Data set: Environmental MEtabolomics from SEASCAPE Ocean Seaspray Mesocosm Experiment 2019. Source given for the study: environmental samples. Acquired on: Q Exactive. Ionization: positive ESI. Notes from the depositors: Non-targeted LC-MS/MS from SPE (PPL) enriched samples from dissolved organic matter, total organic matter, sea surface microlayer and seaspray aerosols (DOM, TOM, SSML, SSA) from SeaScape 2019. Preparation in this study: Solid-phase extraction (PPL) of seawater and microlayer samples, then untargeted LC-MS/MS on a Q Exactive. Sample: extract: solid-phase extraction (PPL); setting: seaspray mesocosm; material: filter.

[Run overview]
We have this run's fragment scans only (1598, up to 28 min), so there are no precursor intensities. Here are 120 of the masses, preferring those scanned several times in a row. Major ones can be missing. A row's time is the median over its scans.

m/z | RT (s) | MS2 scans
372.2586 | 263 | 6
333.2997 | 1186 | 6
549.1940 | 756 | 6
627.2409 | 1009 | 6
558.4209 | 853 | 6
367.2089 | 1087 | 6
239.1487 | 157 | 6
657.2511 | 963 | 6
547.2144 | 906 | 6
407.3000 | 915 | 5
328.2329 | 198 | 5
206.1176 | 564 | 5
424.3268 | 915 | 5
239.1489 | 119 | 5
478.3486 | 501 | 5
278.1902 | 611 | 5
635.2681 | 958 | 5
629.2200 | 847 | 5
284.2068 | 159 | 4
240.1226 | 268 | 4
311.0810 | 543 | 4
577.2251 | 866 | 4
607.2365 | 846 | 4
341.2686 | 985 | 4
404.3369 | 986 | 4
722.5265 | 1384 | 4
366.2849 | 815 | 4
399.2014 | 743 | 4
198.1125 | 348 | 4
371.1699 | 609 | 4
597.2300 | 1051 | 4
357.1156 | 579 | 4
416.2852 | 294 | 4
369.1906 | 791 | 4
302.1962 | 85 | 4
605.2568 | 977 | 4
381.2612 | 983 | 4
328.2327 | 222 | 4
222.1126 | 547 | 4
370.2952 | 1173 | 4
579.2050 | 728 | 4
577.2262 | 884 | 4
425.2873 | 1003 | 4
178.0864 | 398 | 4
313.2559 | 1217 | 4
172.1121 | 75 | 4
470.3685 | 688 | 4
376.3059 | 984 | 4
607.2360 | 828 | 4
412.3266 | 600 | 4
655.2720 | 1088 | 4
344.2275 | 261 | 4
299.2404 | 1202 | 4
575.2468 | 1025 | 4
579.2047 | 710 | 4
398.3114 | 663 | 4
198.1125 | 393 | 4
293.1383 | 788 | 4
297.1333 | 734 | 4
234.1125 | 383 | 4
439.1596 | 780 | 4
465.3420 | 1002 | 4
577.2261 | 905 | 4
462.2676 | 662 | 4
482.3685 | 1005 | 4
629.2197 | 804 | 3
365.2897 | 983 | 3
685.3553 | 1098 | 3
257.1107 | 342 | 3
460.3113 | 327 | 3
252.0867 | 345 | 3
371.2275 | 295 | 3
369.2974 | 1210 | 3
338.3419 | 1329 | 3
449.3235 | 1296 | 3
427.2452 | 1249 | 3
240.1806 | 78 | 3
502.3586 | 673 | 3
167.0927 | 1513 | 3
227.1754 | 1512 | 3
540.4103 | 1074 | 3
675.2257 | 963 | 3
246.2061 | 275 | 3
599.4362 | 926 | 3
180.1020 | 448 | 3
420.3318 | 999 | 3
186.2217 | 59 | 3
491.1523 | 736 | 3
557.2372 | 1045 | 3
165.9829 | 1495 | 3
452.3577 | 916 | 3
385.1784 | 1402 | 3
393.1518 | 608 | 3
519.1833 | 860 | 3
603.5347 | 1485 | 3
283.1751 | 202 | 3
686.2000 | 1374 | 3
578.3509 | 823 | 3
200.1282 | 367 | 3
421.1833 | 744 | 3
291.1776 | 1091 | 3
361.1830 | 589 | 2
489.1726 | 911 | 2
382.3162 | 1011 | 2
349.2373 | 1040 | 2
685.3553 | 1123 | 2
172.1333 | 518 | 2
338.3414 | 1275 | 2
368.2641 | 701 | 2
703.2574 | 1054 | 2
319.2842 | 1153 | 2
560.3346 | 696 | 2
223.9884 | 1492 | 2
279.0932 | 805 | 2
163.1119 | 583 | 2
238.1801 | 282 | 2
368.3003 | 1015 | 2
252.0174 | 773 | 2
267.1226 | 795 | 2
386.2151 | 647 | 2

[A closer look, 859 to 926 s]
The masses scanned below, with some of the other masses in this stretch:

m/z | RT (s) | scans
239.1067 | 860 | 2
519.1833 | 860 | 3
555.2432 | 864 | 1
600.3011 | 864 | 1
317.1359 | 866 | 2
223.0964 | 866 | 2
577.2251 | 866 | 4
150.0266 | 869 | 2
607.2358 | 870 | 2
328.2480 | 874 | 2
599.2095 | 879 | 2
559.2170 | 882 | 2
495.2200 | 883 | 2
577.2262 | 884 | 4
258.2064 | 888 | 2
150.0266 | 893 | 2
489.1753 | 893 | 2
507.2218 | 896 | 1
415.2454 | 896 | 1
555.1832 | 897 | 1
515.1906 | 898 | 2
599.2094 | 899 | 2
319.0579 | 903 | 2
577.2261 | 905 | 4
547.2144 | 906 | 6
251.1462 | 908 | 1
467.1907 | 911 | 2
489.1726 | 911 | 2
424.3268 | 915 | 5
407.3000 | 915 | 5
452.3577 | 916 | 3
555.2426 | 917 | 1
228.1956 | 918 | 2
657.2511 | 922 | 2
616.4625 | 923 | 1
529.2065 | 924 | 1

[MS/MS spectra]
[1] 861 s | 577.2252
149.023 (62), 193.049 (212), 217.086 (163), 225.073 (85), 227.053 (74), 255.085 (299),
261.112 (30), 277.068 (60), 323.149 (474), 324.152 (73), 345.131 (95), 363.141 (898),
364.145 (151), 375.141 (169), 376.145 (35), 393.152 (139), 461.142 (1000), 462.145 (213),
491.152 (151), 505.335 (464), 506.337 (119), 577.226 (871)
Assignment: C27H38NaO12+; most likely C27H38O12 as [M+Na]+. No structure assigned.
Fragment ions:
- 149.023 = C8H5O3+
- 193.049 = C10H9O4+
- 217.086 = C13H13O3+
- 225.073 = C9H14NaO5+
- 227.053 = C8H12NaO6+
- 255.085 = C12H15O6+
- 277.068 = C12H14NaO6+
- 323.149 = C17H23O6+
- 345.131 = C17H22NaO6+
- 363.141 = C17H24NaO7+
- 375.141 = C18H24NaO7+
- 393.152 = C18H26NaO8+
- 461.142 = C21H26NaO10+
- 491.152 = C22H28NaO11+
- 577.226 = C27H38NaO12+ precursor

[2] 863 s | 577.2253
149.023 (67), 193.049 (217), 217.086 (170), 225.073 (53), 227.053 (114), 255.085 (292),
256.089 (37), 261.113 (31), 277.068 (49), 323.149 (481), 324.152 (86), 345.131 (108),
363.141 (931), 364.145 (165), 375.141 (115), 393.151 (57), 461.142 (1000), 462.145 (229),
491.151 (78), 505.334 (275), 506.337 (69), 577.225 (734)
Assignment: C27H38NaO12+; most likely C27H38O12 as [M+Na]+. No structure assigned.
Fragment ions:
- 149.023 = C8H5O3+
- 193.049 = C10H9O4+
- 217.086 = C13H13O3+
- 225.073 = C9H14NaO5+
- 227.053 = C8H12NaO6+
- 255.085 = C12H15O6+
- 277.068 = C12H14NaO6+
- 323.149 = C17H23O6+
- 345.131 = C17H22NaO6+
- 363.141 = C17H24NaO7+
- 375.141 = C18H24NaO7+
- 393.151 = C18H26NaO8+
- 461.142 = C21H26NaO10+
- 491.151 = C22H28NaO11+
- 577.225 = C27H38NaO12+ precursor

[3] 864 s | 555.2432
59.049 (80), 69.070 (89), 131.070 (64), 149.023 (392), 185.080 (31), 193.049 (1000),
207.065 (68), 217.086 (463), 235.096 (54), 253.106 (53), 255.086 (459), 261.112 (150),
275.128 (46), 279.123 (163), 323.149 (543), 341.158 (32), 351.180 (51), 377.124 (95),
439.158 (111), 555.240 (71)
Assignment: Elutes with scan 1, and together they fit one molecule, C27H38O12, as [M+Na]+ there and [M+H]+ here. So this ion is probably C27H39O12+.
Fragment ions:
- 59.049 = C3H7O+
- 69.070 = C5H9+
- 131.070 = C6H11O3+
- 149.023 = C8H5O3+
- 193.049 = C10H9O4+
- 207.065 = C11H11O4+
- 217.086 = C13H13O3+
- 235.096 = C13H15O4+
- 253.106 = C13H17O5+
- 255.086 = C12H15O6+
- 261.112 = C15H17O4+
- 275.128 = C16H19O4+
- 279.123 = C15H19O5+
- 323.149 = C17H23O6+
- 351.180 = C19H27O6+
- 377.124 = C19H21O8+
- 555.240 = C27H39O12+ precursor

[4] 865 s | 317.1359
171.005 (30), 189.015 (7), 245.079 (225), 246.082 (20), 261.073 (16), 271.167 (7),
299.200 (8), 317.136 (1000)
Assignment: C16H22NaO5+; most likely C16H22O5 as [M+Na]+. No structure assigned.
Fragment ions:
- 245.079 = C12H14NaO4+
- 261.073 = C12H14NaO5+
- 317.136 = C16H22NaO5+ precursor

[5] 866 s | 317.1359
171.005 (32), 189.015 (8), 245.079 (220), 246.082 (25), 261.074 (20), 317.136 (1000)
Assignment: C16H22NaO5+; most likely C16H22O5 as [M+Na]+. No structure assigned. Likely class: Benzene and substituted derivatives.
Fragment ions:
- 245.079 = C12H14NaO4+
- 317.136 = C16H22NaO5+ precursor

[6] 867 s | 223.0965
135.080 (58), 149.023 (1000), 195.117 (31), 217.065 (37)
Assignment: C12H15O4+; most likely C12H14O4 as [M+H]+. No structure assigned.
Chance of each structure for C12H14O4 [M+H]+:
- Monobutyl phthalate, CCCCOC(=O)c1ccccc1C(=O)O, p=28%
- Diethyl phthalate, CCOC(=O)c1ccccc1C(=O)OCC, p=21%
- something else, p=51%
Fragment ions:
- 135.080 = C9H11O+
- 149.023 = C8H5O3+

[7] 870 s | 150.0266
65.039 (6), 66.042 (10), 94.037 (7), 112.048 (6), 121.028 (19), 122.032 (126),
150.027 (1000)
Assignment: Losses from the precursor: CO to 122.032.

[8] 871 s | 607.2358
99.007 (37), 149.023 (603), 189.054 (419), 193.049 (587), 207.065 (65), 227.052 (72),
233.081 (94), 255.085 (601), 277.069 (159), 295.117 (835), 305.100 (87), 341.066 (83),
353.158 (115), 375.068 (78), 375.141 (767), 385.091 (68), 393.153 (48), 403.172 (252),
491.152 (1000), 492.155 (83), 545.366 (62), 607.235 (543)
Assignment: C28H40NaO13+; most likely C28H40O13 as [M+Na]+. No structure assigned.
Fragment ions:
- 149.023 = C8H5O3+
- 189.054 = C11H9O3+
- 193.049 = C10H9O4+
- 207.065 = C11H11O4+
- 227.052 = C8H12NaO6+
- 233.081 = C13H13O4+
- 255.085 = C12H15O6+
- 277.069 = C12H14NaO6+
- 295.117 = C15H19O6+
- 305.100 = C14H18NaO6+
- 375.068 = C16H16NaO9+
- 375.141 = C18H24NaO7+
- 393.153 = C20H25O8+
- 403.172 = C20H28NaO7+
- 491.152 = C22H28NaO11+
- 607.235 = C28H40NaO13+ precursor

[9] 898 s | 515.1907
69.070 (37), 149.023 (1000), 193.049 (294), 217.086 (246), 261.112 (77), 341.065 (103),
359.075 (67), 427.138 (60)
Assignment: Ion formula probably C27H31O10+.
Fragment ions:
- 149.023 = C8H5O3+
- 193.049 = C10H9O4+
- 217.086 = C13H13O3+
- 261.112 = C15H17O4+
- 341.065 = C18H13O7+
- 359.075 = C18H15O8+
- 427.138 = C23H23O8+

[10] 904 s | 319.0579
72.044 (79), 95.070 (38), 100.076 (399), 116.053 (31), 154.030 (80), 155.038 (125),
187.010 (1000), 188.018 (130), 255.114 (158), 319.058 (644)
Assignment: C10H20N2NaO2S3+; most likely C10H20N2O2S3 as [M+Na]+. No structure assigned.
Chance of each structure for C10H20N2O2S3 [M+Na]+:
- CCN(CC)C(=O)SSSC(=O)N(CC)CC (in silico), p=20%
- something else, p=80%
Fragment ions:
- 72.044 = C3H6NO+
- 100.076 = C5H10NO+
- 154.030 = C5H9NNaOS+
- 188.018 = C5H11NNaOS2+
- 255.114 = C10H20N2NaO2S+
- 319.058 = C10H20N2NaO2S3+ precursor

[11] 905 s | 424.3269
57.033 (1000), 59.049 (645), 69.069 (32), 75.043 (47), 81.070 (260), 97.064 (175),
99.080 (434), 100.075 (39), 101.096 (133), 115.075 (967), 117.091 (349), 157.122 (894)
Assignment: [M+NH4]+ of C21H42O7; best candidate, uncertain: C=CCOCC(C)OCC(C)OCC(C)OCC(C)OCC(C)OCC(C)O.
Chance of each structure for C21H42O7 [M+NH4]+:
- C=CCOCC(C)OCC(C)OCC(C)OCC(C)OCC(C)OCC(C)O, p=62%
- C=CCOC(C)COC(C)COC(C)COC(C)COC(C)COC(C)CO (in silico), p=3%
- something else, p=35%
Fragment ions:
- 57.033 = C3H5O+
- 59.049 = C3H7O+
- 75.043 = C3H7O2+
- 81.070 = C6H9+
- 97.064 = C6H9O+
- 99.080 = C6H11O+
- 101.096 = C6H13O+
- 115.075 = C6H11O2+
- 117.091 = C6H13O2+
- 157.122 = C9H17O2+

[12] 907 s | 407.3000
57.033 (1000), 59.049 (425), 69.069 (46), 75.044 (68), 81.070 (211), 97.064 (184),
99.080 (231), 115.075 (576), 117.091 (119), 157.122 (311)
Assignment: Comes out with scan 11, and together they fit one molecule, C21H42O7, as [M+NH4]+ there and [M+H]+ here. [M+H]+ of C21H42O7; best candidate, uncertain: C=CCOCC(C)OCC(C)OCC(C)OCC(C)OCC(C)OCC(C)O. Likely class: Organooxygen compounds.
Chance of each structure for C21H42O7 [M+H]+:
- C=CCOCC(C)OCC(C)OCC(C)OCC(C)OCC(C)OCC(C)O, p=55%
- something else, p=45%
Fragment ions:
- 57.033 = C3H5O+
- 59.049 = C3H7O+
- 69.069 = C5H9+
- 75.044 = C3H7O2+
- 81.070 = C6H9+
- 97.064 = C6H9O+
- 99.080 = C6H11O+
- 115.075 = C6H11O2+
- 117.091 = C6H13O2+
- 157.122 = C9H17O2+

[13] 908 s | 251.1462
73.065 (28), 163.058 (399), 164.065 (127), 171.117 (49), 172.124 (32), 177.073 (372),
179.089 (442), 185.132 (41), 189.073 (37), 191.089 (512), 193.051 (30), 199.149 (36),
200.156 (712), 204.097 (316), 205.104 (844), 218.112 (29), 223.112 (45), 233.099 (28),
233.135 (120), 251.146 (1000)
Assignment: Ion formula probably C15H23OS+.
Fragment ions:
- 163.058 = C10H11S+
- 164.065 = C10H12S+•
- 171.117 = C13H15+
- 177.073 = C11H13S+
- 179.089 = C11H15S+
- 185.132 = C14H17+
- 189.073 = C12H13S+
- 191.089 = C12H15S+
- 200.156 = C15H20+•
- 204.097 = C13H16S+•
- 205.104 = C13H17S+
- 233.135 = C15H21S+
- 251.146 = C15H23OS+ precursor

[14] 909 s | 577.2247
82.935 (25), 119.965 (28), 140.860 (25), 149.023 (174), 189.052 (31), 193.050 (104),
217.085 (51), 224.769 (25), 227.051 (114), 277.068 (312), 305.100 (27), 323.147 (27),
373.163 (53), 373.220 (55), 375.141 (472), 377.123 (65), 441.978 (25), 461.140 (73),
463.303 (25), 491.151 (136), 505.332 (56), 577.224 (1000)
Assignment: C27H38NaO12+; most likely C27H38O12 as [M+Na]+. No structure assigned.
Fragment ions:
- 149.023 = C8H5O3+
- 189.052 = C9H10NaO3+
- 193.050 = C10H9O4+
- 217.085 = C13H13O3+
- 227.051 = C8H12NaO6+
- 277.068 = C12H14NaO6+
- 305.100 = C14H18NaO6+
- 373.163 = C19H26NaO6+
- 375.141 = C18H24NaO7+
- 377.123 = C19H21O8+
- 461.140 = C21H26NaO10+
- 491.151 = C22H28NaO11+
- 577.224 = C27H38NaO12+ precursor

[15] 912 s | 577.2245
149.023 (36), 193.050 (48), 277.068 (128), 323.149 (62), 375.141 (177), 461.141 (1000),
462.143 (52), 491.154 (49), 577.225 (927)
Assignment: C27H38NaO12+; most likely C27H38O12 as [M+Na]+. No structure assigned.
Fragment ions:
- 193.050 = C10H9O4+
- 277.068 = C12H14NaO6+
- 323.149 = C17H23O6+
- 375.141 = C18H24NaO7+
- 461.141 = C21H26NaO10+
- 577.225 = C27H38NaO12+ precursor

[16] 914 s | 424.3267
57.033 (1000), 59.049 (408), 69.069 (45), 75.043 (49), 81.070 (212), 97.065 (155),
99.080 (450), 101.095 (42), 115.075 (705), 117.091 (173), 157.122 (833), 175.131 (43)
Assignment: [M+NH4]+ of C21H42O7; best candidate, uncertain: C=CCOCC(C)OCC(C)OCC(C)OCC(C)OCC(C)OCC(C)O. Likely class: Organooxygen compounds.
Chance of each structure for C21H42O7 [M+NH4]+:
- C=CCOCC(C)OCC(C)OCC(C)OCC(C)OCC(C)OCC(C)O, p=62%
- C=CCOC(C)COC(C)COC(C)COC(C)COC(C)COC(C)CO (in silico), p=3%
- something else, p=35%
Fragment ions:
- 57.033 = C3H5O+
- 59.049 = C3H7O+
- 69.069 = C5H9+
- 75.043 = C3H7O2+
- 81.070 = C6H9+
- 97.065 = C6H9O+
- 99.080 = C6H11O+
- 101.095 = C6H13O+
- 115.075 = C6H11O2+
- 117.091 = C6H13O2+
- 157.122 = C9H17O2+

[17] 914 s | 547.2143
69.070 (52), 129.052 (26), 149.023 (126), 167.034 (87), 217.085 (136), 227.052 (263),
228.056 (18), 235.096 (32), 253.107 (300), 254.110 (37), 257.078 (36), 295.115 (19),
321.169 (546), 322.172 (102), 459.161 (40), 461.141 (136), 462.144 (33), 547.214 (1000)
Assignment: C26H36NaO11+; most likely C26H36O11 as [M+Na]+. No structure assigned.
Fragment ions:
- 69.070 = C5H9+
- 129.052 = C4H10NaO3+
- 149.023 = C8H5O3+
- 167.034 = C8H7O4+
- 217.085 = C13H13O3+
- 227.052 = C8H12NaO6+
- 235.096 = C13H15O4+
- 253.107 = C13H17O5+
- 257.078 = C13H14NaO4+
- 321.169 = C18H25O5+
- 459.161 = C22H28NaO9+
- 461.141 = C21H26NaO10+
- 547.214 = C26H36NaO11+ precursor

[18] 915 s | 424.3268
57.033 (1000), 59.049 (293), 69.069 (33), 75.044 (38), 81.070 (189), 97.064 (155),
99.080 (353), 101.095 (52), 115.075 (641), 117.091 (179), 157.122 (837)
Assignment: [M+NH4]+ of C21H42O7; best candidate, uncertain: C=CCOCC(C)OCC(C)OCC(C)OCC(C)OCC(C)OCC(C)O.
Chance of each structure for C21H42O7 [M+NH4]+:
- C=CCOCC(C)OCC(C)OCC(C)OCC(C)OCC(C)OCC(C)O, p=62%
- C=CCOC(C)COC(C)COC(C)COC(C)COC(C)COC(C)CO (in silico), p=3%
- something else, p=35%
Fragment ions:
- 57.033 = C3H5O+
- 59.049 = C3H7O+
- 81.070 = C6H9+
- 97.064 = C6H9O+
- 99.080 = C6H11O+
- 101.095 = C6H13O+
- 115.075 = C6H11O2+
- 117.091 = C6H13O2+
- 157.122 = C9H17O2+

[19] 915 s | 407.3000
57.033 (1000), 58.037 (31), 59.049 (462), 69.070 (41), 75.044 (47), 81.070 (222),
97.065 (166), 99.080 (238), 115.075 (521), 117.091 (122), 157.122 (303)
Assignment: Appears at about the same time as scan 11, and together they fit one molecule, C21H42O7, as [M+NH4]+ there and [M+H]+ here. [M+H]+ of C21H42O7; best candidate, uncertain: C=CCOCC(C)OCC(C)OCC(C)OCC(C)OCC(C)OCC(C)O.
Chance of each structure for C21H42O7 [M+H]+:
- C=CCOCC(C)OCC(C)OCC(C)OCC(C)OCC(C)OCC(C)O, p=55%
- something else, p=45%
Fragment ions:
- 57.033 = C3H5O+
- 59.049 = C3H7O+
- 69.070 = C5H9+
- 75.044 = C3H7O2+
- 81.070 = C6H9+
- 97.065 = C6H9O+
- 99.080 = C6H11O+
- 115.075 = C6H11O2+
- 117.091 = C6H13O2+
- 157.122 = C9H17O2+

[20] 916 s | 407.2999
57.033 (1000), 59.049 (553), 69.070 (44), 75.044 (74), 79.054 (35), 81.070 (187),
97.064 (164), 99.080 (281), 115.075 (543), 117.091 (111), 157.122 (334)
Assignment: Appears at about the same time as scan 11, and the two masses fit one molecule, C21H42O7, as [M+NH4]+ there and [M+H]+ here. [M+H]+ of C21H42O7; best candidate, uncertain: C=CCOCC(C)OCC(C)OCC(C)OCC(C)OCC(C)OCC(C)O.
Chance of each structure for C21H42O7 [M+H]+:
- C=CCOCC(C)OCC(C)OCC(C)OCC(C)OCC(C)OCC(C)O, p=55%
- something else, p=45%
Fragment ions:
- 57.033 = C3H5O+
- 59.049 = C3H7O+
- 69.070 = C5H9+
- 75.044 = C3H7O2+
- 81.070 = C6H9+
- 97.064 = C6H9O+
- 99.080 = C6H11O+
- 115.075 = C6H11O2+
- 117.091 = C6H13O2+
- 157.122 = C9H17O2+

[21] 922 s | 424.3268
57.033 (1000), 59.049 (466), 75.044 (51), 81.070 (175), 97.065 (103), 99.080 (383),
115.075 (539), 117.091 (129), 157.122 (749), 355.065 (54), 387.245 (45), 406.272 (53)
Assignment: [M+NH4]+ of C21H42O7; best candidate, uncertain: C=CCOCC(C)OCC(C)OCC(C)OCC(C)OCC(C)OCC(C)O.
Chance of each structure for C21H42O7 [M+NH4]+:
- C=CCOCC(C)OCC(C)OCC(C)OCC(C)OCC(C)OCC(C)O, p=62%
- C=CCOC(C)COC(C)COC(C)COC(C)COC(C)COC(C)CO (in silico), p=3%
- something else, p=35%
Fragment ions:
- 57.033 = C3H5O+
- 59.049 = C3H7O+
- 75.044 = C3H7O2+
- 81.070 = C6H9+
- 97.065 = C6H9O+
- 99.080 = C6H11O+
- 115.075 = C6H11O2+
- 117.091 = C6H13O2+
- 157.122 = C9H17O2+

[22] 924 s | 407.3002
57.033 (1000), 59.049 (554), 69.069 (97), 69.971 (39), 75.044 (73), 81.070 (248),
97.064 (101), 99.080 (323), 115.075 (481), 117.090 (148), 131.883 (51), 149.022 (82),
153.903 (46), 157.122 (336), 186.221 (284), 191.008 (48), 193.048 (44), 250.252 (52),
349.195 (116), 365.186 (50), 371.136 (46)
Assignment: This mass peaks at the same time as that of scan 11, and the two masses fit one molecule, C21H42O7, as [M+NH4]+ there and [M+H]+ here. [M+H]+ of C21H42O7; best candidate, uncertain: C=CCOCC(C)OCC(C)OCC(C)OCC(C)OCC(C)OCC(C)O.
Chance of each structure for C21H42O7 [M+H]+:
- C=CCOCC(C)OCC(C)OCC(C)OCC(C)OCC(C)OCC(C)O, p=54%
- something else, p=46%
Fragment ions:
- 57.033 = C3H5O+
- 59.049 = C3H7O+
- 69.069 = C5H9+
- 75.044 = C3H7O2+
- 81.070 = C6H9+
- 97.064 = C6H9O+
- 99.080 = C6H11O+
- 115.075 = C6H11O2+
- 157.122 = C9H17O2+

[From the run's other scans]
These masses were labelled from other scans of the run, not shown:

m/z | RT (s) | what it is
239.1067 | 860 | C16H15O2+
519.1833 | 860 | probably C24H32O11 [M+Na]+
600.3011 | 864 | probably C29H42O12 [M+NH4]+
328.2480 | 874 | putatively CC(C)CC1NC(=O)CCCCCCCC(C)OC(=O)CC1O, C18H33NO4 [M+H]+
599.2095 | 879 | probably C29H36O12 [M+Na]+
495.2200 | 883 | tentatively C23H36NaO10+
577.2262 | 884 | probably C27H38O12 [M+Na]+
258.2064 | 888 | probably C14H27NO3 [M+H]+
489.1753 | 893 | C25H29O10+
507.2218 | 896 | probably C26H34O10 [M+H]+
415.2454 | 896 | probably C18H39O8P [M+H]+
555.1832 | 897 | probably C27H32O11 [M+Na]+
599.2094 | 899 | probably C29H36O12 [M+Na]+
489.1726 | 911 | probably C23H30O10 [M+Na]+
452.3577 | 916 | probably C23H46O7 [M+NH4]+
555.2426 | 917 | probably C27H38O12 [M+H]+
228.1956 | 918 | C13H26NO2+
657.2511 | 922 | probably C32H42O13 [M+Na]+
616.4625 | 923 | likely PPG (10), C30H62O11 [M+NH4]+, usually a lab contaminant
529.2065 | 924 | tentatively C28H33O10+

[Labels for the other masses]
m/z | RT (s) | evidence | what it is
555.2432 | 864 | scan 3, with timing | probably [M+H]+ of the molecule that gives 577.2251 (C27H38O12)
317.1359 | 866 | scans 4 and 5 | probably C16H22O5 [M+Na]+
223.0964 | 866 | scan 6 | probably C12H14O4 [M+H]+
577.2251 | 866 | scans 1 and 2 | probably C27H38O12 [M+Na]+
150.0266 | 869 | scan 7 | no label
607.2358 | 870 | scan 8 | probably C28H40O13 [M+Na]+
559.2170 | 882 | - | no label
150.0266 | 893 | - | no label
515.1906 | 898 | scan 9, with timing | probably [M+H-H2O]+ of the molecule that gives 555.1832 (C27H32O11)
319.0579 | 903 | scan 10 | probably C10H20N2O2S3 [M+Na]+
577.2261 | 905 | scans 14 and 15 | probably C27H38O12 [M+Na]+
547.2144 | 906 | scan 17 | probably C26H36O11 [M+Na]+
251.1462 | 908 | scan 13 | tentatively C15H23OS+
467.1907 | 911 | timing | probably [M+H]+ of the molecule that gives 489.1726 (C23H30O10)
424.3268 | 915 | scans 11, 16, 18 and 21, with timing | probably [M+NH4]+ of the molecule that gives 407.3000 (tentatively C=CCOCC(C)OCC(C)OCC(C)OCC(C)OCC(C)OCC(C)O), usually a lab contaminant
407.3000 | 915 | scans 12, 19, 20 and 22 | tentatively C=CCOCC(C)OCC(C)OCC(C)OCC(C)OCC(C)OCC(C)O, C21H42O7 [M+H]+, usually a lab contaminant

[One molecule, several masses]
- At 866 s, 2 masses probably come from one molecule, C27H38O12: 577.2251 [M+Na]+ and 555.2432 [M+H]+.
- At 897 s, 2 masses probably come from one molecule, C27H32O11: 555.1832 [M+Na]+ and 515.1906 [M+H-H2O]+.
- At 911 s, 2 masses probably come from one molecule, C23H30O10: 489.1726 [M+Na]+ and 467.1907 [M+H]+.
- At 915 s, 2 masses probably come from one molecule, tentatively C=CCOCC(C)OCC(C)OCC(C)OCC(C)OCC(C)OCC(C)O (C21H42O7), usually a lab contaminant: 407.3000 [M+H]+ and 424.3268 [M+NH4]+.